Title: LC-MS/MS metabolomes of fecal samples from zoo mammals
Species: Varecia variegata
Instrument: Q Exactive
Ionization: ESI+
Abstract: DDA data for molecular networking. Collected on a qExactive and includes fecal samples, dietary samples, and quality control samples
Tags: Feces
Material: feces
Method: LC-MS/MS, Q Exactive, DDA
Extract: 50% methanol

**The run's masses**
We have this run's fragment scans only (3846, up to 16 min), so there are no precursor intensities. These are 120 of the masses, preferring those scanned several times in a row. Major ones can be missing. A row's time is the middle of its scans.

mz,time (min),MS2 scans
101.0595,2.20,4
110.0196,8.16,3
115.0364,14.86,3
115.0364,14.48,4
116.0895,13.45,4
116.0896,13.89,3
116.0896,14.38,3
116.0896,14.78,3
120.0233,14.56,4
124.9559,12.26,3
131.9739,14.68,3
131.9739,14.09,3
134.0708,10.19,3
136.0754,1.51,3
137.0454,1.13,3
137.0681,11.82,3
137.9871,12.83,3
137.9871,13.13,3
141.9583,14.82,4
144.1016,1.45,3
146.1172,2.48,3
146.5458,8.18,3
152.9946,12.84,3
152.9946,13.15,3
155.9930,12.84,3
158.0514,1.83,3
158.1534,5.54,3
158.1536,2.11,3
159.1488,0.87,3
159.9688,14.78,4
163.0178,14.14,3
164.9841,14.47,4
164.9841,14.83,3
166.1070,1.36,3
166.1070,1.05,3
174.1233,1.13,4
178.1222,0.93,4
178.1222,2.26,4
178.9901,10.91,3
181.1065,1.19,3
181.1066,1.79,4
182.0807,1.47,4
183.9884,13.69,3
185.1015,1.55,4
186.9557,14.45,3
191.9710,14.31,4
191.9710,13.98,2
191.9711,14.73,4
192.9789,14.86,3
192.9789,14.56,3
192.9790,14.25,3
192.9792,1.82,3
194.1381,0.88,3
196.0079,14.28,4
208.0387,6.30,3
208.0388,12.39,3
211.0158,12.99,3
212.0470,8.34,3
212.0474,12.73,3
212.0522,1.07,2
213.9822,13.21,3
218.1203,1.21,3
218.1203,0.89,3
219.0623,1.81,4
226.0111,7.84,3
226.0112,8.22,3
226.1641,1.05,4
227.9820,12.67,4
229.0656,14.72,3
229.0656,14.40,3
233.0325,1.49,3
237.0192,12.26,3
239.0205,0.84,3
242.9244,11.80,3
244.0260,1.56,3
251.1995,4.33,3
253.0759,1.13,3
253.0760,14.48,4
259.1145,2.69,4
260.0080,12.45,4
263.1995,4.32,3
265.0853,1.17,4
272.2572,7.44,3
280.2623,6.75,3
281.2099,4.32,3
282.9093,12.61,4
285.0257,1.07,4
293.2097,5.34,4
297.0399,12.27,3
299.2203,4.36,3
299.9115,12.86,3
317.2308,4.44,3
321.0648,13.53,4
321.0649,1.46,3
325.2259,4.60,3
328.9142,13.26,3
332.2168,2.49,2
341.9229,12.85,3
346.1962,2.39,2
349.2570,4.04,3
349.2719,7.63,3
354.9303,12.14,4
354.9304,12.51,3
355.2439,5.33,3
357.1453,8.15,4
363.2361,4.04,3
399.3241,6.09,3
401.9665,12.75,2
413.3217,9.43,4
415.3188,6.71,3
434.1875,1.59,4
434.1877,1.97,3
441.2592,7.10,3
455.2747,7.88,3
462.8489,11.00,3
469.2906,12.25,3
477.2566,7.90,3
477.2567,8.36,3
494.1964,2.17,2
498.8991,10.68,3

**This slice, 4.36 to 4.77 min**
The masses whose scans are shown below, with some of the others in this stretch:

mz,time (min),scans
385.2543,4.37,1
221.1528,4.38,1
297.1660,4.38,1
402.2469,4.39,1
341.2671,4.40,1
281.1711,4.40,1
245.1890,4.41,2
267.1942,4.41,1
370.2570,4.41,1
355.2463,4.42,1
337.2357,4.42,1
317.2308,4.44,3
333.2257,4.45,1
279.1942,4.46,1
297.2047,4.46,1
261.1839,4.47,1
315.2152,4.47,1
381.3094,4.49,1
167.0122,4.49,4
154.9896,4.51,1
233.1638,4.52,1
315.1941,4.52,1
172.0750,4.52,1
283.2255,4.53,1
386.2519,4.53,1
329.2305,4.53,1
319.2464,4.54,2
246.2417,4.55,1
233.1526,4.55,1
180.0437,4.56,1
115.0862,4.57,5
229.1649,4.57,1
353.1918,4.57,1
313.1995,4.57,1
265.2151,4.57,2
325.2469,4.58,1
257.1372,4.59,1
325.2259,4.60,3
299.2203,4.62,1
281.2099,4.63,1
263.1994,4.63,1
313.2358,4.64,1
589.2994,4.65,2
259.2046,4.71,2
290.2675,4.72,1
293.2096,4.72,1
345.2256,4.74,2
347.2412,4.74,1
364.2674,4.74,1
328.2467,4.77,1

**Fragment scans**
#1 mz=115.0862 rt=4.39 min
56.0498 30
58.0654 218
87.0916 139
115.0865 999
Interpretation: Tentatively 1,3-Dimethyl-2-imidazolidinone, CN1CCN(C)C1=O (C5H10N2O, [M+H]+).
Peak formulas, by exact mass:
- m/z 115.0865 precursor
- m/z 87.0916 C4H11N2+
- m/z 58.0654 C3H8N+
- m/z 56.0498 C3H6N+
Structure candidates for C5H10N2O [M+H]+, most likely first:
- 1,3-Dimethyl-2-imidazolidinone, CN1CCN(C)C1=O, p=68%
- 1-methylpiperazin-2-one, CN1CCNCC1=O, p=7%
- other, p=25%

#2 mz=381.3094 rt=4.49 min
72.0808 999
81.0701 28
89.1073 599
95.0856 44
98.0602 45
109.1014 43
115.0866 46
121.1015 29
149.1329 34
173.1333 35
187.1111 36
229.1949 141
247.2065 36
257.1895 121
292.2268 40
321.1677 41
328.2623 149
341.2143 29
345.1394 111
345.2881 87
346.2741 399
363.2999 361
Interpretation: C22H41N2O3+; most likely C22H40N2O3 as [M+H]+. No structure assigned.
Peak formulas, by exact mass:
- m/z 363.2999 C22H39N2O2+
- m/z 346.2741 C22H36NO2+
- m/z 328.2623 C22H34NO+
- m/z 115.0866 C5H11N2O+
- m/z 109.1014 C8H13+
- m/z 98.0602 C5H8NO+
- m/z 95.0856 C7H11+
- m/z 89.1073 C4H13N2+
- m/z 72.0808 C4H10N+
Structure candidates for C22H40N2O3 [M+H]+, most likely first:
- CCCCCC(O)C=CC1CCC(=O)C1CCCCC(=O)NCCCCN (in silico), p=11%
- other, p=89%

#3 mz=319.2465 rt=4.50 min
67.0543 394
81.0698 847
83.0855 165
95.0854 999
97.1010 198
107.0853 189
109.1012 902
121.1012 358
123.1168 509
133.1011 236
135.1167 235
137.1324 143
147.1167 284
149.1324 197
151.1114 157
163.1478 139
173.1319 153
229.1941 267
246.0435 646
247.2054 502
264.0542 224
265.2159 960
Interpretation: C17H35O5+; most likely C17H34O5 as [M+H]+. No structure assigned. Likely class: Fatty Acyls.
Peak formulas, by exact mass:
- m/z 265.2159 C17H29O2+
- m/z 247.2054 C17H27O+
- m/z 229.1941 C17H25+
- m/z 173.1319 C13H17+
- m/z 163.1478 C12H19+
- m/z 151.1114 C10H15O+
- m/z 149.1324 C11H17+
- m/z 147.1167 C11H15+
- m/z 137.1324 C10H17+
- m/z 135.1167 C10H15+
- m/z 133.1011 C10H13+
- m/z 123.1168 C9H15+
- m/z 121.1012 C9H13+
- m/z 109.1012 C8H13+
- m/z 107.0853 C8H11+
- m/z 97.1010 C7H13+
- m/z 95.0854 C7H11+
- m/z 83.0855 C6H11+
- m/z 81.0698 C6H9+
- m/z 67.0543 C5H7+

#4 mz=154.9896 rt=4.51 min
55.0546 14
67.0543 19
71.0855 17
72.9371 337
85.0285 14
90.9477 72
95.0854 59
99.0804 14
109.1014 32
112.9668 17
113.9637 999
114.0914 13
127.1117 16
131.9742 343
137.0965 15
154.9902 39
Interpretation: Reads as inorganic or metal-containing ion.

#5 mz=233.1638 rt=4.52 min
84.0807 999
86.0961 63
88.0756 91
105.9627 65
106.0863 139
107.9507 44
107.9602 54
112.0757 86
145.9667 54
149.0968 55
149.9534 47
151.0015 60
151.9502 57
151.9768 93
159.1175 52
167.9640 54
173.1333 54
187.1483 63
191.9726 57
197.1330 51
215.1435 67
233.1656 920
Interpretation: C14H21N2O+; most likely C14H20N2O as [M+H]+. No structure assigned.
Peak formulas, by exact mass:
- m/z 233.1656 precursor
- m/z 173.1333 C13H17+
- m/z 159.1175 C12H15+
- m/z 149.0968 C10H13O+
- m/z 112.0757 C6H10NO+
- m/z 88.0756 C4H10NO+
- m/z 86.0961 C5H12N+
- m/z 84.0807 C5H10N+
Structure candidates for C14H20N2O [M+H]+, most likely first:
- Cc1cccc(C)c1NC(=O)CN(C)C1CC1 (in silico), p=10%
- other, p=90%

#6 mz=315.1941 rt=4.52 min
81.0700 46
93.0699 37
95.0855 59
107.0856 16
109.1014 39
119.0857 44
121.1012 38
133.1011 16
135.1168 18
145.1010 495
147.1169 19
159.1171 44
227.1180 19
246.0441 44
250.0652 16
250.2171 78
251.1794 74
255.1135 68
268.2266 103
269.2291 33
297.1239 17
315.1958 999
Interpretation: Ion formula C20H27O3+; adduct and structure open.
Peak formulas, by exact mass:
- m/z 315.1958 precursor
- m/z 251.1794 C19H23+
- m/z 159.1171 C12H15+
- m/z 145.1010 C11H13+
- m/z 121.1012 C9H13+
- m/z 119.0857 C9H11+
- m/z 109.1014 C8H13+
- m/z 95.0855 C7H11+
- m/z 93.0699 C7H9+
- m/z 81.0700 C6H9+

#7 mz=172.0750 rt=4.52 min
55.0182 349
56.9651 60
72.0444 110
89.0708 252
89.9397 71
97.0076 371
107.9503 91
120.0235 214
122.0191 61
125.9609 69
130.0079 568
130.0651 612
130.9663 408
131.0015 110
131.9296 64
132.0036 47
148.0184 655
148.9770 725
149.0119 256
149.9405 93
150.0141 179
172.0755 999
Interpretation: Ion formula probably C11H10NO+. Much of the strong signal is not assigned to this ion.

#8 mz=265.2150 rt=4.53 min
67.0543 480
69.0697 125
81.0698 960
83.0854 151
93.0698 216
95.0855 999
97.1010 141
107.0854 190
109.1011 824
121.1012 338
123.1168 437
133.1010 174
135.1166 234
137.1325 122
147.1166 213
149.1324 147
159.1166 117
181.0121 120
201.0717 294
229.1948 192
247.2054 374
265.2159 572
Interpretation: Ion formula C17H29O2+; adduct and structure open.
Peak formulas, by exact mass:
- m/z 265.2159 precursor
- m/z 247.2054 C17H27O+
- m/z 229.1948 C17H25+
- m/z 149.1324 C11H17+
- m/z 147.1166 C11H15+
- m/z 137.1325 C10H17+
- m/z 135.1166 C10H15+
- m/z 133.1010 C10H13+
- m/z 123.1168 C9H15+
- m/z 121.1012 C9H13+
- m/z 109.1011 C8H13+
- m/z 107.0854 C8H11+
- m/z 97.1010 C7H13+
- m/z 95.0855 C7H11+
- m/z 93.0698 C7H9+
- m/z 83.0854 C6H11+
- m/z 81.0698 C6H9+
- m/z 69.0697 C5H9+
- m/z 67.0543 C5H7+

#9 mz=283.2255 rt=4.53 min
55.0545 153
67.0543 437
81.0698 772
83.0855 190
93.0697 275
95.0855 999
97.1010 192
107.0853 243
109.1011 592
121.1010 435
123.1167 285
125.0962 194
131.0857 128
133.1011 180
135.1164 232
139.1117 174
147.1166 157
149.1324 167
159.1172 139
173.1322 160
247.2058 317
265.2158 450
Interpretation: Elutes with scan 3, and the two masses fit one molecule, C17H34O5, as [M+H]+ there and [M+H-2H2O]+ here. So this ion is probably C17H31O3+.
Peak formulas, by exact mass:
- m/z 265.2158 C17H29O2+
- m/z 247.2058 C17H27O+
- m/z 149.1324 C11H17+
- m/z 147.1166 C11H15+
- m/z 139.1117 C9H15O+
- m/z 135.1164 C10H15+
- m/z 133.1011 C10H13+
- m/z 131.0857 C10H11+
- m/z 125.0962 C8H13O+
- m/z 123.1167 C9H15+
- m/z 121.1010 C9H13+
- m/z 109.1011 C8H13+
- m/z 107.0853 C8H11+
- m/z 97.1010 C7H13+
- m/z 95.0855 C7H11+
- m/z 93.0697 C7H9+
- m/z 83.0855 C6H11+
- m/z 81.0698 C6H9+
- m/z 67.0543 C5H7+
- m/z 55.0545 C4H7+

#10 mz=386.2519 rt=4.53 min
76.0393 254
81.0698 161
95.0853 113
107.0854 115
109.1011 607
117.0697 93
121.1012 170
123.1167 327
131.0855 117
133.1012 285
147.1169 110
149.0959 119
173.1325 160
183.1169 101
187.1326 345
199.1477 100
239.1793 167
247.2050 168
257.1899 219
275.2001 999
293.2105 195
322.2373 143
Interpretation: C20H36NO6+; most likely C20H35NO6 as [M+H]+. No structure assigned. Likely class: Carboxylic acids and derivatives.
Peak formulas, by exact mass:
- m/z 322.2373 C19H32NO3+
- m/z 293.2105 C18H29O3+
- m/z 275.2001 C18H27O2+
- m/z 257.1899 C18H25O+
- m/z 247.2050 C17H27O+
- m/z 239.1793 C18H23+
- m/z 199.1477 C15H19+
- m/z 187.1326 C10H19O3+
- m/z 183.1169 C14H15+
- m/z 173.1325 C13H17+
- m/z 149.0959 C10H13O+
- m/z 147.1169 C11H15+
- m/z 133.1012 C10H13+
- m/z 131.0855 C10H11+
- m/z 123.1167 C9H15+
- m/z 121.1012 C9H13+
- m/z 117.0697 C9H9+
- m/z 109.1011 C8H13+
- m/z 107.0854 C8H11+
- m/z 95.0853 C7H11+
- m/z 81.0698 C6H9+
- m/z 76.0393 C2H6NO2+

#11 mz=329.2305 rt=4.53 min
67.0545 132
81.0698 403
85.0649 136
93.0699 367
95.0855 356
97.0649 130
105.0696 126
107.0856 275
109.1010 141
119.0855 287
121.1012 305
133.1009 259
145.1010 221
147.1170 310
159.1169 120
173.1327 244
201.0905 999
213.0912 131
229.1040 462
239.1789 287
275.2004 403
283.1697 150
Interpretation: Ion formula probably C18H33O5+.
Peak formulas, by exact mass:
- m/z 275.2004 C18H27O2+
- m/z 239.1789 C18H23+
- m/z 173.1327 C13H17+
- m/z 159.1169 C12H15+
- m/z 147.1170 C11H15+
- m/z 145.1010 C11H13+
- m/z 133.1009 C10H13+
- m/z 121.1012 C9H13+
- m/z 119.0855 C9H11+
- m/z 109.1010 C8H13+
- m/z 107.0856 C8H11+
- m/z 105.0696 C8H9+
- m/z 97.0649 C6H9O+
- m/z 95.0855 C7H11+
- m/z 93.0699 C7H9+
- m/z 85.0649 C5H9O+
- m/z 81.0698 C6H9+
- m/z 67.0545 C5H7+

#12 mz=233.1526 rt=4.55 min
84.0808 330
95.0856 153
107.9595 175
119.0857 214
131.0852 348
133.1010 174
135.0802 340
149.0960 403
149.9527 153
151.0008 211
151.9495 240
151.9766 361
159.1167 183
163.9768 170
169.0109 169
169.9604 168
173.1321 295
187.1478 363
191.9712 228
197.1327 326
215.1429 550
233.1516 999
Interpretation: Losses from the precursor: H2O to 215.1429, 2 H2O to 197.1327, CH2O2 to 187.1478, C2H4O2 to 173.1321. By mass alone: 173.1321 C13H17+, 159.1167 C12H15+, 149.0960 C10H13O+, 135.0802 C9H11O+, 133.1010 C10H13+, 131.0852 C10H11+, 119.0857 C9H11+, 95.0856 C7H11+, 84.0808 C5H10N+. Commonly read as 84.0808 (lysine or pipecolate immonium), though other structures fit. No formula scored well. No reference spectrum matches.

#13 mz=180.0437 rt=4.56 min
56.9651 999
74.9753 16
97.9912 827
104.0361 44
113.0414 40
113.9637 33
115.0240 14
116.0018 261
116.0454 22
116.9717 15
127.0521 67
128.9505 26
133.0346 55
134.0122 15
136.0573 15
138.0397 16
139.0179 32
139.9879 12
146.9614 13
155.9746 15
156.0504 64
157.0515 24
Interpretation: Probably not a sample metabolite as such: calcium adduct ion, CaC6H10N3O+.

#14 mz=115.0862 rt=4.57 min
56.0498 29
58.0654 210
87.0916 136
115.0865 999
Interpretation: Tentatively 1,3-Dimethyl-2-imidazolidinone, CN1CCN(C)C1=O (C5H10N2O, [M+H]+).
Peak formulas, by exact mass:
- m/z 115.0865 precursor
- m/z 87.0916 C4H11N2+
- m/z 58.0654 C3H8N+
- m/z 56.0498 C3H6N+
Structure candidates for C5H10N2O [M+H]+, most likely first:
- 1,3-Dimethyl-2-imidazolidinone, CN1CCN(C)C1=O, p=68%
- 1-methylpiperazin-2-one, CN1CCNCC1=O, p=7%
- other, p=25%

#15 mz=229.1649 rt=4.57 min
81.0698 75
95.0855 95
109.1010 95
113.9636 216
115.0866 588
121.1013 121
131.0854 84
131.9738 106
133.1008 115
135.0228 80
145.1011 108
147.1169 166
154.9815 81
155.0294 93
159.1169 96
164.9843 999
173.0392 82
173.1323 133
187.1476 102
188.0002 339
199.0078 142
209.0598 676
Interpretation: Ion formula C10H21N4O2+; adduct and structure open. A better scan would help confirm this. Much of the strong signal is not assigned to this ion.

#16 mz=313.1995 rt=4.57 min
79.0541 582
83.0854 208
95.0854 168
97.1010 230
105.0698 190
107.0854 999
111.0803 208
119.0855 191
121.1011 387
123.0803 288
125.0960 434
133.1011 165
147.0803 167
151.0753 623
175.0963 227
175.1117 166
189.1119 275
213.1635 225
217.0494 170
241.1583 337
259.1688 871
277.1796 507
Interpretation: C17H29O5+; most likely C17H28O5 as [M+H]+. No structure assigned.
Peak formulas, by exact mass:
- m/z 277.1796 C17H25O3+
- m/z 259.1688 C17H23O2+
- m/z 241.1583 C17H21O+
- m/z 213.1635 C16H21+
- m/z 189.1119 C9H17O4+
- m/z 175.0963 C8H15O4+
- m/z 151.0753 C9H11O2+
- m/z 147.0803 C10H11O+
- m/z 133.1011 C10H13+
- m/z 125.0960 C8H13O+
- m/z 123.0803 C8H11O+
- m/z 121.1011 C9H13+
- m/z 119.0855 C9H11+
- m/z 111.0803 C7H11O+
- m/z 107.0854 C8H11+
- m/z 105.0698 C8H9+
- m/z 97.1010 C7H13+
- m/z 95.0854 C7H11+
- m/z 83.0854 C6H11+
- m/z 79.0541 C6H7+

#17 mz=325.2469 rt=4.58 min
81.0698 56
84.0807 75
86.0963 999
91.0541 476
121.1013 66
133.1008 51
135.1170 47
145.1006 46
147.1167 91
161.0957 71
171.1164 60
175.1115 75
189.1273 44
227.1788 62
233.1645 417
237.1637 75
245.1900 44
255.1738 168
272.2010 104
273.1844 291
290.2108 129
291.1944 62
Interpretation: Losses from the precursor: H2O + NH3 to 290.2108. By mass alone: 147.1167 C11H15+, 133.1008 C10H13+, 121.1013 C9H13+, 91.0541 C7H7+, 86.0963 C5H12N+, 84.0807 C5H10N+, 81.0698 C6H9+. Commonly read as 91.0541 (benzyl or tropylium), 86.0963 (leucine or isoleucine immonium), though other structures fit. Candidate ion formulas, none certain: C18H33N2O3+, score 0.24. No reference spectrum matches.

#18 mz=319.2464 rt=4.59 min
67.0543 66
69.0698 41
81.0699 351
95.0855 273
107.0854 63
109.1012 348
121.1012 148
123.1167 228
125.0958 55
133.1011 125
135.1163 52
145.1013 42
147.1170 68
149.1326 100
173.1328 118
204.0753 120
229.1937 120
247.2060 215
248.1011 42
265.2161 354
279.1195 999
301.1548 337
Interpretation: Ion formula probably C17H35O5+.
Peak formulas, by exact mass:
- m/z 265.2161 C17H29O2+
- m/z 247.2060 C17H27O+
- m/z 173.1328 C13H17+
- m/z 149.1326 C11H17+
- m/z 147.1170 C11H15+
- m/z 145.1013 C11H13+
- m/z 135.1163 C10H15+
- m/z 133.1011 C10H13+
- m/z 125.0958 C8H13O+
- m/z 123.1167 C9H15+
- m/z 121.1012 C9H13+
- m/z 109.1012 C8H13+
- m/z 107.0854 C8H11+
- m/z 95.0855 C7H11+
- m/z 81.0699 C6H9+
- m/z 69.0698 C5H9+
- m/z 67.0543 C5H7+
Structure candidates for C17H34O5 [M+H]+, most likely first:
- 15,16,17-trihydroxyheptadecanoic acid, O=C(O)CCCCCCCCCCCCCC(O)C(O)CO, p=7%
- 9,10,17-trihydroxyheptadecanoic acid, O=C(O)CCCCCCCC(O)C(O)CCCCCCCO, p=3%
- other, p=90%

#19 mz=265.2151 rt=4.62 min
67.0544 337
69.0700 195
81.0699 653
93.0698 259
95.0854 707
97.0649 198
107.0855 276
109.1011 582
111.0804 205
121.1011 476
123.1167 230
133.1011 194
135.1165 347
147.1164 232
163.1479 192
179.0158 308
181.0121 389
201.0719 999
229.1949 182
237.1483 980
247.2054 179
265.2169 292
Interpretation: Ion formula C17H29O2+; adduct and structure open.
Peak formulas, by exact mass:
- m/z 265.2169 precursor
- m/z 247.2054 C17H27O+
- m/z 229.1949 C17H25+
- m/z 163.1479 C12H19+
- m/z 147.1164 C11H15+
- m/z 135.1165 C10H15+
- m/z 133.1011 C10H13+
- m/z 123.1167 C9H15+
- m/z 121.1011 C9H13+
- m/z 111.0804 C7H11O+
- m/z 109.1011 C8H13+
- m/z 107.0855 C8H11+
- m/z 97.0649 C6H9O+
- m/z 95.0854 C7H11+
- m/z 93.0698 C7H9+
- m/z 81.0699 C6H9+
- m/z 69.0700 C5H9+
- m/z 67.0544 C5H7+

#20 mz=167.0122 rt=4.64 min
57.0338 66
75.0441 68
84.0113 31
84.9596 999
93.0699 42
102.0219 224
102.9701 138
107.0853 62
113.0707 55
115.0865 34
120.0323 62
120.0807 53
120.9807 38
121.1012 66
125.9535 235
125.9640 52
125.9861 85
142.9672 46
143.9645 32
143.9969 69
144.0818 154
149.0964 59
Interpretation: Probably not a sample metabolite as such: calcium adduct ion, CaC5H7N2O2+.

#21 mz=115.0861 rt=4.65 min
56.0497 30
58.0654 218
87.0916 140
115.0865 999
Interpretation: Tentatively 1,3-Dimethyl-2-imidazolidinone, CN1CCN(C)C1=O (C5H10N2O, [M+H]+).
Peak formulas, by exact mass:
- m/z 115.0865 precursor
- m/z 87.0916 C4H11N2+
- m/z 58.0654 C3H8N+
- m/z 56.0497 C3H6N+
Structure candidates for C5H10N2O [M+H]+, most likely first:
- 1,3-Dimethyl-2-imidazolidinone, CN1CCN(C)C1=O, p=68%
- 1-methylpiperazin-2-one, CN1CCNCC1=O, p=7%
- other, p=25%

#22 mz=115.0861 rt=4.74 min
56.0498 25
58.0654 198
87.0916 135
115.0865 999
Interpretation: Tentatively 1,3-Dimethyl-2-imidazolidinone, CN1CCN(C)C1=O (C5H10N2O, [M+H]+).
Peak formulas, by exact mass:
- m/z 115.0865 precursor
- m/z 87.0916 C4H11N2+
- m/z 58.0654 C3H8N+
- m/z 56.0498 C3H6N+
Structure candidates for C5H10N2O [M+H]+, most likely first:
- 1,3-Dimethyl-2-imidazolidinone, CN1CCN(C)C1=O, p=68%
- 1-methylpiperazin-2-one, CN1CCNCC1=O, p=7%
- other, p=25%

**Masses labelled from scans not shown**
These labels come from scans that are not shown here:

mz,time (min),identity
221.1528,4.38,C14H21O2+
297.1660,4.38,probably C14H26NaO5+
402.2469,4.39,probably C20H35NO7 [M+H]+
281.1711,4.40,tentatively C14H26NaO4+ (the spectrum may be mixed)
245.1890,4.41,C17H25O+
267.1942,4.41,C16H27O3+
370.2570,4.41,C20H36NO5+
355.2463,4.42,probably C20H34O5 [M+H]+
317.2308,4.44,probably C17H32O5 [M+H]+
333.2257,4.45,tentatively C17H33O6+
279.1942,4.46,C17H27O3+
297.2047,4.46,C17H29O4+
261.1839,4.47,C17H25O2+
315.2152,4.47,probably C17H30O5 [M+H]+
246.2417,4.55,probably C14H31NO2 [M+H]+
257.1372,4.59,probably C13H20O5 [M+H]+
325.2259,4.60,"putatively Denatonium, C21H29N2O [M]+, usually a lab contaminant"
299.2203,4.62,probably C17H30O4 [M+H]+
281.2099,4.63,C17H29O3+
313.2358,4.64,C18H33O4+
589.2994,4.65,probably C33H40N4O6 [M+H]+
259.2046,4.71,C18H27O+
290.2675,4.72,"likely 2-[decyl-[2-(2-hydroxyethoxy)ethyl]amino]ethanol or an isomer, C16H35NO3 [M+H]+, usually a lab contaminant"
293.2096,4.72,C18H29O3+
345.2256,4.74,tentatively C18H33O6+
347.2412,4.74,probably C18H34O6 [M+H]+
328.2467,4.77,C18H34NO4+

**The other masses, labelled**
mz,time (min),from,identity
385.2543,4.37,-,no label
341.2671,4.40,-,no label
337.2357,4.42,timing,probably [M+H-H2O]+ of the molecule that gives 355.2463 (C20H34O5)
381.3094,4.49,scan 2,probably C22H40N2O3 [M+H]+
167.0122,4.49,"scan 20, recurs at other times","probably a calcium adduct ion (perhaps background, or a peak's tail)"
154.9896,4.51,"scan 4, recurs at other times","probably an inorganic or metal-containing ion (perhaps background, or a peak's tail)"
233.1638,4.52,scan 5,probably C14H20N2O [M+H]+
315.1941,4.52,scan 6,C20H27O3+
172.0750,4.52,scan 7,tentatively C11H10NO+ (the spectrum may be mixed)
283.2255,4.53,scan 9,probably C17H30O3 [M+H]+
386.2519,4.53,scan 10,probably C20H35NO6 [M+H]+
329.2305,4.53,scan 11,tentatively C18H33O5+
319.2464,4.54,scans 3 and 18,probably C17H34O5 [M+H]+
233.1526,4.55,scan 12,no label
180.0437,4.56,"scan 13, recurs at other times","probably a calcium adduct ion (perhaps background, or a peak's tail)"
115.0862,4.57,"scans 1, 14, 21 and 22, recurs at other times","tentatively 1,3-Dimethyl-2-imidazolidinone, C5H10N2O [M+H]+ (perhaps background, or a peak's tail)"
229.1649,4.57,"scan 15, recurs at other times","probably C10H21N4O2+ (the spectrum may be mixed) (perhaps background, or a peak's tail)"
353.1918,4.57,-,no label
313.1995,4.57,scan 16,probably C17H28O5 [M+H]+
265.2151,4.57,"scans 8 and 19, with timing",probably [M+H-H2O]+ of the molecule that gives 283.2255 (C17H30O3)
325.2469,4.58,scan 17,no label
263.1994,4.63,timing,probably [M+H-2H2O]+ of the molecule that gives 299.2203 (C17H30O4)
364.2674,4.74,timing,probably [M+NH4]+ of the molecule that gives 347.2412 (C18H34O6)

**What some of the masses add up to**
- At 4.42 min, 2 masses probably come from one molecule, C20H34O5: 355.2463 [M+H]+ and 337.2357 [M+H-H2O]+.
- At 4.53 min, 2 masses probably come from one molecule, C17H30O3: 283.2255 [M+H]+ and 265.2151 [M+H-H2O]+.
- At 4.62 min, 2 masses probably come from one molecule, C17H30O4: 299.2203 [M+H]+ and 263.1994 [M+H-2H2O]+.
- At 4.74 min, 2 masses probably come from one molecule, C18H34O6: 347.2412 [M+H]+ and 364.2674 [M+NH4]+.